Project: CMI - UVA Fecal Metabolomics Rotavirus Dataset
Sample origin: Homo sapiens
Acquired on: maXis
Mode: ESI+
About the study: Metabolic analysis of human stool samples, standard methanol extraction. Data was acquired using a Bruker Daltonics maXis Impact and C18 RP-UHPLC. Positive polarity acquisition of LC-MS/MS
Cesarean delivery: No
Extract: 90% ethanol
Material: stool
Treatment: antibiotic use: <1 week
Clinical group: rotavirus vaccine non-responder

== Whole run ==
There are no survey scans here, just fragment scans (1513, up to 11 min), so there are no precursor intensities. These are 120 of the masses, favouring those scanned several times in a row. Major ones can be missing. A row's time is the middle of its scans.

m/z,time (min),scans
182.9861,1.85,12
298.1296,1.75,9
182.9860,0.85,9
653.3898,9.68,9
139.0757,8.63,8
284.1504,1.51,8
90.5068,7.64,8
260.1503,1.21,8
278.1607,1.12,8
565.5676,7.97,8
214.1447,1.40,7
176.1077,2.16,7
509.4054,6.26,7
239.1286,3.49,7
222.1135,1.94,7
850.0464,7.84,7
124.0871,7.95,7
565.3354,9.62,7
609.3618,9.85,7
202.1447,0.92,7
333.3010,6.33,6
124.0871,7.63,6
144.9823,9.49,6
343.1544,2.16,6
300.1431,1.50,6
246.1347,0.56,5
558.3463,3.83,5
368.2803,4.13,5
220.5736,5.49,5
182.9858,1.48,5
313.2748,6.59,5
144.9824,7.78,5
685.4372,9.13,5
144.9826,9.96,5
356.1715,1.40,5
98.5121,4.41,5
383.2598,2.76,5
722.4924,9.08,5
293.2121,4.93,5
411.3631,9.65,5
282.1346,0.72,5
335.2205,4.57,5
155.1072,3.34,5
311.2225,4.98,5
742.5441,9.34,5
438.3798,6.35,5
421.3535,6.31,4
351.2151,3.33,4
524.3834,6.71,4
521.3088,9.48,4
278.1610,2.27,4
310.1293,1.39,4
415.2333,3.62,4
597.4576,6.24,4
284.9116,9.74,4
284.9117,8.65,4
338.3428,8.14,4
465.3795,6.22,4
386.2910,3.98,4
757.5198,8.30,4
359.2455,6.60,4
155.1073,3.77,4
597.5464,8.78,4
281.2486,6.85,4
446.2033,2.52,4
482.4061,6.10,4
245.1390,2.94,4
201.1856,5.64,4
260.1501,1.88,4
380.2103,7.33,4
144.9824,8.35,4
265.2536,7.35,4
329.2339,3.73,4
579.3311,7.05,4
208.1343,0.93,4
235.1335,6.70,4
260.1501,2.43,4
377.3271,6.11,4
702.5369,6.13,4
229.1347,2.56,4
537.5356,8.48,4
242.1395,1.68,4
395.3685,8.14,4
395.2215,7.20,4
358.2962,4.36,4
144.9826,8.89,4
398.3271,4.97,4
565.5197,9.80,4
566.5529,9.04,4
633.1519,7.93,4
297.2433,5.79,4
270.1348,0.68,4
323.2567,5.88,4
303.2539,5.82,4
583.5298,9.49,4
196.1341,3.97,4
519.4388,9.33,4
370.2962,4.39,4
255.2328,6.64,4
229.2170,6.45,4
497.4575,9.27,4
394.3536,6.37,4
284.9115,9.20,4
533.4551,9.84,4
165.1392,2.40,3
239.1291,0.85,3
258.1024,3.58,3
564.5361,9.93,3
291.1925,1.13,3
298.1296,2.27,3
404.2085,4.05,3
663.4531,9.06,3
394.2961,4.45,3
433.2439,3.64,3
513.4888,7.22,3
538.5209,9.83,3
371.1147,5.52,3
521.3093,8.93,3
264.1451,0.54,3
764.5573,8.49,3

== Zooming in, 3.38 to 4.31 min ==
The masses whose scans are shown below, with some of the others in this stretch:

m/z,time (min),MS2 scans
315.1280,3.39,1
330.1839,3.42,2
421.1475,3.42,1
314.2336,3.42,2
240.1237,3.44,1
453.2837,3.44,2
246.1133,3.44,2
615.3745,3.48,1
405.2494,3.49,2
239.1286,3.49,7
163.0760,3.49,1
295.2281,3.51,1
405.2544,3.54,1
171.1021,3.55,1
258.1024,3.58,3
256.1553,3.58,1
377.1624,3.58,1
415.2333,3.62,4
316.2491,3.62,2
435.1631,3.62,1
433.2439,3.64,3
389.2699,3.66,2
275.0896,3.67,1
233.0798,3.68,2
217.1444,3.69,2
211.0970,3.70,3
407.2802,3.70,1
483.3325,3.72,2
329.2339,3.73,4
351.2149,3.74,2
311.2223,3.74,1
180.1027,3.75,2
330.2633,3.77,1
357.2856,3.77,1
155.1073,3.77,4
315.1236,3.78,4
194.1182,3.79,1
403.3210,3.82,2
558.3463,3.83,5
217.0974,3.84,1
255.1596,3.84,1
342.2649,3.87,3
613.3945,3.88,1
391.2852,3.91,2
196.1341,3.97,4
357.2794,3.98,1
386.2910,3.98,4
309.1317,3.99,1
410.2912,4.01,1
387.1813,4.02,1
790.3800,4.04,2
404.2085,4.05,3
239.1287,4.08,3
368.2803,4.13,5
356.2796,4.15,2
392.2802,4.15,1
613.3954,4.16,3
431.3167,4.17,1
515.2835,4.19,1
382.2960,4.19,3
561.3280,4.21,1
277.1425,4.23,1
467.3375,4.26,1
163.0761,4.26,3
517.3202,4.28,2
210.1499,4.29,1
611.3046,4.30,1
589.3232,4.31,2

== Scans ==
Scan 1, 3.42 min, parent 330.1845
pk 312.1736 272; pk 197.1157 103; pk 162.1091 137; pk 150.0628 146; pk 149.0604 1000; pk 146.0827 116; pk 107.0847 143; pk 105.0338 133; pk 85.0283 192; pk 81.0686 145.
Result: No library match. Formula: undetermined. Mass differences fit H2O to 312.1736. By mass alone: 85.0283 C4H5O2+.

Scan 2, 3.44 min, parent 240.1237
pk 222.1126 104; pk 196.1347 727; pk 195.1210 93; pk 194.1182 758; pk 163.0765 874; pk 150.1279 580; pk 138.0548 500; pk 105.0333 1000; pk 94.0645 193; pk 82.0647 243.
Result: Ion C12H18NO4+, likely [M+H]+ of C12H17NO4; structure open. (p = 0.90).
Peak assignments: m/z 82.0647 C5H8N+ loss of C7H10O4 | m/z 94.0645 C6H8N+ loss of C6H10O4 | m/z 105.0333 C7H5O+ loss of C5H13NO3 | m/z 138.0548 C7H8NO2+ loss of C5H10O2 | m/z 150.1279 C10H16N+ loss of C2H2O4 | m/z 163.0765 C10H11O2+ loss of C2H7NO2 | m/z 194.1182 C11H16NO2+ loss of CH2O2 | m/z 222.1126 C12H16NO3+ loss of H2O

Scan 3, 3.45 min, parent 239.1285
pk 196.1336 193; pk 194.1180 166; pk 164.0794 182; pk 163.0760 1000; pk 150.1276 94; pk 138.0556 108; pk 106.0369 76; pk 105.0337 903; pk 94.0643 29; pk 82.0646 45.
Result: Ion C13H19O4+, likely [M+H]+ of C13H18O4; structure open. (p = 0.88). Likely class: Benzene and substituted derivatives. A better scan would help confirm this.
Peak assignments: m/z 105.0337 C7H5O+ loss of C6H14O3 | m/z 163.0760 C10H11O2+ loss of C3H8O2

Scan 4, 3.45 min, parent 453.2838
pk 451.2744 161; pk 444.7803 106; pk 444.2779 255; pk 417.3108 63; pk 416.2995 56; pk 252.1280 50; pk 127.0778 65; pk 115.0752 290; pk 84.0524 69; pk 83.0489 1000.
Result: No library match. Formula: undetermined. By mass alone: 115.0752 C6H11O2+, 83.0489 C5H7O+.

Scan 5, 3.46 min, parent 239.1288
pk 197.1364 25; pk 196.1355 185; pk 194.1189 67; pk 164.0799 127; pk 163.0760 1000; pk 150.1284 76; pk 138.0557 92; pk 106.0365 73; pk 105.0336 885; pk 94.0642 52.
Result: Ion C13H19O4+, likely [M+H]+ of C13H18O4; structure open. (p = 0.88). Likely class: Benzene and substituted derivatives. A better scan would help confirm this.
Peak assignments: m/z 105.0336 C7H5O+ loss of C6H14O3 | m/z 163.0760 C10H11O2+ loss of C3H8O2

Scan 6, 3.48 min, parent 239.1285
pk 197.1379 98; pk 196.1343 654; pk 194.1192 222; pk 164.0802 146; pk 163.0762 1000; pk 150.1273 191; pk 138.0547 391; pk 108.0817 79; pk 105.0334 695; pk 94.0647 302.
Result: Ion C13H19O4+, likely [M+H]+ of C13H18O4; structure open. Much of the strong signal is not assigned to this ion.

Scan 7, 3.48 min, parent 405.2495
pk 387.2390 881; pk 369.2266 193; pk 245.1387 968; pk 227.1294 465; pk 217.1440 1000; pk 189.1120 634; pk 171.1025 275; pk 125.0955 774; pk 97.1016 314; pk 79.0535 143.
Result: Best ion formula, uncertain: C20H37O8+.
Peak assignments: m/z 79.0535 C6H7+ | m/z 97.1016 C7H13+ | m/z 125.0955 C8H13O+ | m/z 171.1025 C9H15O3+ | m/z 189.1120 C9H17O4+ | m/z 217.1440 C11H21O4+ loss of C9H16O4 | m/z 245.1387 C12H21O5+ loss of C8H16O3 | m/z 369.2266 C20H33O6+ loss of 2 H2O | m/z 387.2390 C20H35O7+ loss of H2O

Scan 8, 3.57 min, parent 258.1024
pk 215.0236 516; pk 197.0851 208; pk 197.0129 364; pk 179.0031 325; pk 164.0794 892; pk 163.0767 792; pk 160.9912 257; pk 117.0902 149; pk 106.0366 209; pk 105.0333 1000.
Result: Reads as calcium adduct ion (CaC10H20NO4+). (p = 0.52)

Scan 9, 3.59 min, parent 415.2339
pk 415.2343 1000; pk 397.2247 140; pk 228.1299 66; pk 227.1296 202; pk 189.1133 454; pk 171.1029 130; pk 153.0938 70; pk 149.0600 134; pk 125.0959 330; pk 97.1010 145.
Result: Composition C21H35O8+; not identified further. A better scan would help confirm this. (p = 0.92).
Peak assignments: m/z 97.1010 C7H13+ | m/z 125.0959 C8H13O+ | m/z 149.0600 C9H9O2+ | m/z 171.1029 C9H15O3+ | m/z 189.1133 C9H17O4+ | m/z 415.2343 C21H35O8+ (precursor)

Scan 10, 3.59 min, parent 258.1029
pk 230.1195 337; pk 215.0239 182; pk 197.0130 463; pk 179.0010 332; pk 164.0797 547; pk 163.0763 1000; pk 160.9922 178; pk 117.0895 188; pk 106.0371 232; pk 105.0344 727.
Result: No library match. Formula: undetermined.

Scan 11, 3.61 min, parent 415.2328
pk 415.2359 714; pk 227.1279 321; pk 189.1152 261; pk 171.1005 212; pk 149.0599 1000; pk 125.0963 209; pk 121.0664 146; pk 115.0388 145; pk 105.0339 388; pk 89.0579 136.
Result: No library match. Formula: undetermined. By mass alone: 125.0963 C8H13O+, 115.0388 C5H7O3+.

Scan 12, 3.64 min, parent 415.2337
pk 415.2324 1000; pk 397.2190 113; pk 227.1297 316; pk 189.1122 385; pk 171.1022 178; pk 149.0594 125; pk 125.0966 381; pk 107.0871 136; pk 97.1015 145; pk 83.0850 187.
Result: Best ion formula, uncertain: C21H35O8+. (p = 0.67).
Peak assignments: m/z 83.0850 C6H11+ | m/z 97.1015 C7H13+ | m/z 125.0966 C8H13O+ | m/z 149.0594 C9H9O2+ | m/z 171.1022 C9H15O3+ | m/z 189.1122 C9H17O4+ | m/z 415.2324 C21H35O8+ (precursor)

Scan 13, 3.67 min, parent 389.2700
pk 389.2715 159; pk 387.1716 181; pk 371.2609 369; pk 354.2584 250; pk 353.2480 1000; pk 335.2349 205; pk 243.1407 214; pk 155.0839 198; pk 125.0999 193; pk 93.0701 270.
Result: Ion C24H37O4+, likely [M+H]+ of C24H36O4; structure open.

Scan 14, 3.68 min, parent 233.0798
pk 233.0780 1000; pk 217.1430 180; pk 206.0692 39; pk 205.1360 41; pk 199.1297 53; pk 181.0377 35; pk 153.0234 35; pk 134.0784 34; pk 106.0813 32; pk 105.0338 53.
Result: Best ion formula, uncertain: C11H14NaO4+. A better scan would help confirm this.

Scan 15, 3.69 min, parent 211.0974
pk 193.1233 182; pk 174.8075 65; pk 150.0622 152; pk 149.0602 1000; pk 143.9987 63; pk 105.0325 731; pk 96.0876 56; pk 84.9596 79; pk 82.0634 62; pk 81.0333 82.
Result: Ion C11H15O4+, likely [M+H]+ of C11H14O4; structure open.

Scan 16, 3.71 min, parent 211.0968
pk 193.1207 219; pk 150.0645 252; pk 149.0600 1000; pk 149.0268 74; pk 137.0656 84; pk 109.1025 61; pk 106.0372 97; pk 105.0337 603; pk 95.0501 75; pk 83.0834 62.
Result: Ion C11H15O4+, likely [M+H]+ of C11H14O4; structure open. A better scan would help confirm this. (p = 0.88).
Peak assignments: m/z 95.0501 C6H7O+ loss of C5H8O3 | m/z 105.0337 C7H5O+ loss of C4H10O3 | m/z 149.0600 C9H9O2+ loss of C2H6O2
Structure candidates for C11H14O4 [M+H]+, most likely first: 2-(2-Hydroxyethoxy)ethyl benzoate, O=C(OCCOCCO)c1ccccc1 (32%) | 2-(methoxymethoxy)ethyl benzoate, COCOCCOC(=O)c1ccccc1 (17%) | other (51%)

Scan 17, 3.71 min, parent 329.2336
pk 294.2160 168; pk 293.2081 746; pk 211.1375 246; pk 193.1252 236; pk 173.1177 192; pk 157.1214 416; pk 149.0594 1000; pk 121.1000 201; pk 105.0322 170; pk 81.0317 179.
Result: Best ion formula, uncertain: C18H33O5+.

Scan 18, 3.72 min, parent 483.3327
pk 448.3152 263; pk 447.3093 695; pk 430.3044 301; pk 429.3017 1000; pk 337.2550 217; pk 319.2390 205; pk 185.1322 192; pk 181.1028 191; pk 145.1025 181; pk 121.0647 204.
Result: Best ion formula, uncertain: C27H47O7+.

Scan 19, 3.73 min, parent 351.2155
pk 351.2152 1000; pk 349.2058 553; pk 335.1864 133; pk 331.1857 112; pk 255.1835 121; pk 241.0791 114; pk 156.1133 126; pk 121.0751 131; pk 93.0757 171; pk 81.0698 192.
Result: Best ion formula, uncertain: C18H32NaO5+. This ion alone may not settle the call.

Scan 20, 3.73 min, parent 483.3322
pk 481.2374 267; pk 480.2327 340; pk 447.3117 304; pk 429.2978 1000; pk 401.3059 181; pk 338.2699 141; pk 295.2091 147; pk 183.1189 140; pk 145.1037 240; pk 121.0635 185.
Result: Best ion formula, uncertain: C27H47O7+. A better scan would help confirm this.

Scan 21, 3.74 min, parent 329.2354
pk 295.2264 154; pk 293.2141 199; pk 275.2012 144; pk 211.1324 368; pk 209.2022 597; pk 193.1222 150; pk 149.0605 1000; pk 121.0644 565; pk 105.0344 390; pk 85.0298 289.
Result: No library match. Formula: undetermined. Mass differences fit 2 H2O to 293.2141.

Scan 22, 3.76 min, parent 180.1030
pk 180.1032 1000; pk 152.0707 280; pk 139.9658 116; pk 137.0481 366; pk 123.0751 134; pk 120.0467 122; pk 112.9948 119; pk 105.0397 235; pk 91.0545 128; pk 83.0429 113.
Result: Best ion formula, uncertain: C10H14NO2+.

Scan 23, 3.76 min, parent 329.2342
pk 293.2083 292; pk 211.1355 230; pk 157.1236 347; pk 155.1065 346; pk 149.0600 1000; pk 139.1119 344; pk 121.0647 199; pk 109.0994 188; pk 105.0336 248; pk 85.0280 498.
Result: Best ion formula, uncertain: C18H33O5+. A better scan would help confirm this. (p = 0.87).
Peak assignments: m/z 85.0280 C4H5O2+ | m/z 105.0336 C7H5O+ | m/z 121.0647 C8H9O+ | m/z 139.1119 C9H15O+ loss of C9H18O4 | m/z 149.0600 C9H9O2+ | m/z 155.1065 C9H15O2+ loss of C9H18O3

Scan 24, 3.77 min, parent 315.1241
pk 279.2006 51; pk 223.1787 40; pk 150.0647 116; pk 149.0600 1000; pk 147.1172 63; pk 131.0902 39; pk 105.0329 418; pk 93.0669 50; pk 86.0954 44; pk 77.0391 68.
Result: Tentatively Diethylene glycol dibenzoate, O=C(OCCOCCOC(=O)c1ccccc1)c1ccccc1 (C18H18O5, [M+H]+). (p = 0.52).
Peak assignments: m/z 77.0391 C6H5+ | m/z 105.0329 C7H5O+ | m/z 147.1172 C11H15+ loss of C7H4O5 | m/z 149.0600 C9H9O2+ loss of C9H10O3
Structure candidates for C18H18O5 [M+H]+, most likely first: Diethylene glycol dibenzoate, O=C(OCCOCCOC(=O)c1ccccc1)c1ccccc1 (52%) | other (48%)

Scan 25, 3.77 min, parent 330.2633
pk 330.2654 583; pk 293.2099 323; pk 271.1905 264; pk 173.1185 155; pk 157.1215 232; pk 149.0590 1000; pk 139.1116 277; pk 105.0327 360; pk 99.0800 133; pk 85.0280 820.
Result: Best ion formula, uncertain: C18H36NO4+. A better scan would help confirm this. (p = 0.86).
Peak assignments: m/z 85.0280 C4H5O2+ | m/z 99.0800 C6H11O+ | m/z 105.0327 C7H5O+ | m/z 139.1116 C9H15O+ loss of C9H21NO3 | m/z 149.0590 C9H9O2+ | m/z 173.1185 C9H17O3+ loss of C9H19NO | m/z 271.1905 C15H27O4+ loss of C3H9N | m/z 330.2654 C18H36NO4+ (precursor)

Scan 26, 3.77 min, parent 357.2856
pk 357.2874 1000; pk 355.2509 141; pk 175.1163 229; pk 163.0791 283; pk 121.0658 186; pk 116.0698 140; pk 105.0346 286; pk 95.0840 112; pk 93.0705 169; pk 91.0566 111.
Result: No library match. Formula: undetermined. By mass alone: 93.0705 C7H9+.

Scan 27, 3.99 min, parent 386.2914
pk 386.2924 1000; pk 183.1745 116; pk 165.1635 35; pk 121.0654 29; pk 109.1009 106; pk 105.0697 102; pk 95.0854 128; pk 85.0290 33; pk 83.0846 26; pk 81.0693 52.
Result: Composition C21H40NO5+; not identified further. (p = 0.93).
Peak assignments: m/z 81.0693 C6H9+ | m/z 85.0290 C4H5O2+ | m/z 95.0854 C7H11+ | m/z 105.0697 C8H9+ | m/z 109.1009 C8H13+ | m/z 121.0654 C8H9O+ | m/z 165.1635 C12H21+ | m/z 183.1745 C12H23O+ | m/z 386.2924 C21H40NO5+ (precursor)

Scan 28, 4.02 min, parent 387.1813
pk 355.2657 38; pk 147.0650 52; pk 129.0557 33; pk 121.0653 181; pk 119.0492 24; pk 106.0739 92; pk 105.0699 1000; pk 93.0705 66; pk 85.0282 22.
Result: Tentatively Cc1ccc(C2OC3COC(c4ccc(C)cc4)OC3C(C(O)CO)O2)cc1 (C22H26O6, [M+H]+). (p = 0.50).
Peak assignments: m/z 93.0705 C7H9+ | m/z 105.0699 C8H9+ | m/z 121.0653 C8H9O+ | m/z 147.0650 C6H11O4+
Structure candidates for C22H26O6 [M+H]+, most likely first: Cc1ccc(C2OC3COC(c4ccc(C)cc4)OC3C(C(O)CO)O2)cc1 (50%) | Cc1ccc(C2OCC(C3OC(c4ccc(C)cc4)OC3C(O)CO)O2)cc1 (5%) | Cc1ccc(C2OCC(C(O)C(O)C3COC(c4ccc(C)cc4)O3)O2)cc1 (4%) | other (41%)

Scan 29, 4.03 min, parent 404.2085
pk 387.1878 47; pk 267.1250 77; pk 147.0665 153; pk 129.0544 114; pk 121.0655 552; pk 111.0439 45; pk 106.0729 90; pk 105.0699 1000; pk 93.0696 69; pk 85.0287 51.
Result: Elutes with scan 28, and the two masses fit one molecule, C22H26O6, as [M+H]+ there and [M+NH4]+ here. So this ion is probably C22H30NO6+.
Peak assignments: m/z 85.0287 C4H5O2+ | m/z 93.0696 C7H9+ | m/z 105.0699 C8H9+ | m/z 111.0439 C6H7O2+ | m/z 121.0655 C8H9O+ | m/z 129.0544 C6H9O3+
Structure candidates for C22H26O6 [M+NH4]+, most likely first: Cc1ccc(C2OC3COC(c4ccc(C)cc4)OC3C(C(O)CO)O2)cc1 (47%) | Cc1ccc(C2OCC(C(O)C(O)C3COC(c4ccc(C)cc4)O3)O2)cc1 (9%) | Cc1ccccc1C1OC2COC(c3ccccc3C)OC2C(C(O)CO)O1 (4%) | Cc1ccc(C2OCC(C3OC(c4ccc(C)cc4)OC3C(O)CO)O2)cc1 (3%) | other (37%)

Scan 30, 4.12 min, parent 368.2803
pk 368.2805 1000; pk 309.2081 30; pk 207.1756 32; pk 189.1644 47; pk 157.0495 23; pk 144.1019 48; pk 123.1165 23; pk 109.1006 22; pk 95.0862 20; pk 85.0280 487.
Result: CAR 14:2, C21H37NO4, [M+H]+; acylcarnitine by its class-specific fragments.
Peak assignments: m/z 85.0280 C4H5O2+ | m/z 95.0862 C7H11+ | m/z 109.1006 C8H13+ | m/z 123.1165 C9H15+ | m/z 144.1019 C7H14NO2+ | m/z 157.0495 C7H9O4+ | m/z 189.1644 C14H21+ loss of C7H17NO4 | m/z 207.1756 C14H23O+ loss of C7H15NO3 | m/z 368.2805 C21H38NO4+ (precursor)

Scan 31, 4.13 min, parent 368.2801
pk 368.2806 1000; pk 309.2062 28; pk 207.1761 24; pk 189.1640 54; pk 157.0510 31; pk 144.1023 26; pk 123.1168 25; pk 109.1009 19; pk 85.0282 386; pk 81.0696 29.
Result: Lipid: CAR 14:2 (C21H37NO4, [M+H]+).
Peak assignments: m/z 81.0696 C6H9+ | m/z 85.0282 C4H5O2+ | m/z 109.1009 C8H13+ | m/z 123.1168 C9H15+ | m/z 144.1023 C7H14NO2+ | m/z 189.1640 C14H21+ loss of C7H17NO4 | m/z 309.2062 C18H29O4+ loss of C3H9N | m/z 368.2806 C21H38NO4+ (precursor)

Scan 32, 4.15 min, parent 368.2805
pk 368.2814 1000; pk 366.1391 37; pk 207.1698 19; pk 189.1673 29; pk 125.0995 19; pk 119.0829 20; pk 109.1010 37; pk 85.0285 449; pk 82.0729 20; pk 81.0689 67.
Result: Composition C21H38NO4+; not identified further. (p = 0.96).
Peak assignments: m/z 85.0285 C4H5O2+ | m/z 109.1010 C8H13+ | m/z 368.2814 C21H38NO4+ (precursor)

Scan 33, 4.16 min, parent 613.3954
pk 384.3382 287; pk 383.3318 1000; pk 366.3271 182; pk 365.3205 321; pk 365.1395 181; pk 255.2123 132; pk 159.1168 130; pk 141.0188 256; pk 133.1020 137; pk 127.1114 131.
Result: Ion C33H57O10+, likely [M+H]+ of C33H56O10; structure open. (p = 0.92). Likely class: Steroids and steroid derivatives.
Peak assignments: m/z 127.1114 C8H15O+ | m/z 133.1020 C10H13+ | m/z 141.0188 C6H5O4+ | m/z 159.1168 C12H15+ | m/z 383.3318 C27H43O+ | m/z 384.3382 C27H44O+•

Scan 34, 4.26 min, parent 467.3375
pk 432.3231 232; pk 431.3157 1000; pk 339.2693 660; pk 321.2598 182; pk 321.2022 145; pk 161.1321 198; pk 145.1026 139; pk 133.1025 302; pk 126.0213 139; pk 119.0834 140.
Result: Ion C27H47O6+, likely [M+H]+ of C27H46O6; structure open. (p = 0.78). Likely class: Steroids and steroid derivatives.
Peak assignments: m/z 161.1321 C12H17+ | m/z 339.2693 C24H35O+ | m/z 431.3157 C27H43O4+ loss of 2 H2O | m/z 432.3231 C27H44O4+•
Structure candidates for C27H46O6 [M+H]+, most likely first: CC(CCC(=O)OCC(O)CO)C1CCC2C3C(O)CC4CC(O)CCC4(C)C3CCC12C (in silico) (11%) | CC(CCC(=O)OCC(O)CO)C1CCC2C3CC(O)C4CC(O)CCC4(C)C3CCC12C (in silico) (4%) | other (85%)

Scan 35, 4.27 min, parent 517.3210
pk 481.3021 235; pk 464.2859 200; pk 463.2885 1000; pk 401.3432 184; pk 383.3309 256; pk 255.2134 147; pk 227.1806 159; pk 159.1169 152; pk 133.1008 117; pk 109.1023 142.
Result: Composition C27H49O7S+; not identified further. (p = 0.98).
Peak assignments: m/z 109.1023 C8H13+ | m/z 133.1008 C10H13+ | m/z 159.1169 C12H15+ | m/z 227.1806 C17H23+ | m/z 463.2885 C27H43O4S+ loss of 3 H2O

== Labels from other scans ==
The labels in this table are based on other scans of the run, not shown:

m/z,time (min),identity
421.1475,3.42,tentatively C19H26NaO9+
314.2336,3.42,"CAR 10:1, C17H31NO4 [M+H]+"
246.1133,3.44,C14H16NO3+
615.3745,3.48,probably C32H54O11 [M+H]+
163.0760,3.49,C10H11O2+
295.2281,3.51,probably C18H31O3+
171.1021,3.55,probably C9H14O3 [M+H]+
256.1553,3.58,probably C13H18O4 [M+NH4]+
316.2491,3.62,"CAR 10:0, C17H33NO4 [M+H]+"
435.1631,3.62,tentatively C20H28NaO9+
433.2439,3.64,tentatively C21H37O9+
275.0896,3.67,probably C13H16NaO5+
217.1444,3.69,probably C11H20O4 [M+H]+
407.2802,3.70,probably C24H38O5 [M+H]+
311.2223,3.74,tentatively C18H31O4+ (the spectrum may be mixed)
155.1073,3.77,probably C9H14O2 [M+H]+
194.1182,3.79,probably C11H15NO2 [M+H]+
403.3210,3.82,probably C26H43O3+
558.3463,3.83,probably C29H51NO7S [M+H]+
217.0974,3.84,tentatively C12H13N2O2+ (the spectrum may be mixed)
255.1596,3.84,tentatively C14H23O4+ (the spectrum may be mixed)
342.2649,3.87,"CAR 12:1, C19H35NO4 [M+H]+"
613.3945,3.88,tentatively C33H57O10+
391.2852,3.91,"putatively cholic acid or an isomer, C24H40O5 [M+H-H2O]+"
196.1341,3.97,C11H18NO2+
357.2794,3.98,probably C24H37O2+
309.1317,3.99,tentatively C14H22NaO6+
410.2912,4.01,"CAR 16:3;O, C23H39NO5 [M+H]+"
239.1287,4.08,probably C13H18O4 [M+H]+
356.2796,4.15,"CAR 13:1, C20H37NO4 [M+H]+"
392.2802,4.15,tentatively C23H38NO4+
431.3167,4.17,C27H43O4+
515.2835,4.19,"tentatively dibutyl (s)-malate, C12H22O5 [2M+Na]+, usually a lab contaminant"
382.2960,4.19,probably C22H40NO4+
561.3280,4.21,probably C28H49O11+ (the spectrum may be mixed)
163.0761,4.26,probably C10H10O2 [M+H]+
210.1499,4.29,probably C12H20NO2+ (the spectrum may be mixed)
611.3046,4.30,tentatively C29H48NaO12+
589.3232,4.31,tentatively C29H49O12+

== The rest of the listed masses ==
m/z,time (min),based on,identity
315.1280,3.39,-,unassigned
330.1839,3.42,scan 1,unassigned
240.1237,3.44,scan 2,probably C12H17NO4 [M+H]+
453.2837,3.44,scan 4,unassigned
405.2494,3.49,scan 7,tentatively C20H37O8+
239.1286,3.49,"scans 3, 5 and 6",probably C13H18O4 [M+H]+
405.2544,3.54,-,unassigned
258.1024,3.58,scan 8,probably a calcium adduct ion
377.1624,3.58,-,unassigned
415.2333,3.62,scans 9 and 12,probably C21H35O8+
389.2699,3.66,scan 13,probably C24H36O4 [M+H]+
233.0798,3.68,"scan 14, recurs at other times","tentatively C11H14NaO4+ (perhaps background, or a peak's tail)"
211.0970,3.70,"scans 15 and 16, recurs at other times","probably C11H14O4 [M+H]+ (perhaps background, or a peak's tail)"
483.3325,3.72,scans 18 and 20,tentatively C27H47O7+
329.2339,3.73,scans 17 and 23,tentatively C18H33O5+
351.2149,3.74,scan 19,tentatively C18H32NaO5+
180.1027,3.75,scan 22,tentatively C10H14NO2+
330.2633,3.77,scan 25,tentatively C18H36NO4+
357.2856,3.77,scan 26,unassigned
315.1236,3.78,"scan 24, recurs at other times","tentatively Diethylene glycol dibenzoate, C18H18O5 [M+H]+, usually a lab contaminant (perhaps background, or a peak's tail)"
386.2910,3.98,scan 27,C21H40NO5+
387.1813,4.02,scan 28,"tentatively Cc1ccc(C2OC3COC(c4ccc(C)cc4)OC3C(C(O)CO)O2)cc1, C22H26O6 [M+H]+"
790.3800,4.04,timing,probably [2M+NH4]+ of the molecule that gives 387.1813 (C22H26O6)
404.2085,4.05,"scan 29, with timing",probably [M+NH4]+ of the molecule that gives 387.1813 (C22H26O6)
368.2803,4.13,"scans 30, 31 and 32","CAR 14:2, C21H37NO4 [M+H]+"
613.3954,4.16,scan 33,probably C33H56O10 [M+H]+
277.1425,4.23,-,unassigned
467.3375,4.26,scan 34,probably C27H46O6 [M+H]+
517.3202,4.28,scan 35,C27H49O7S+

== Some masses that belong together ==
- At 4.02 min, 3 masses probably come from one molecule, tentatively Cc1ccc(C2OC3COC(c4ccc(C)cc4)OC3C(C(O)CO)O2)cc1 (C22H26O6): 387.1813 [M+H]+, 404.2085 [M+NH4]+ and 790.3800 [2M+NH4]+.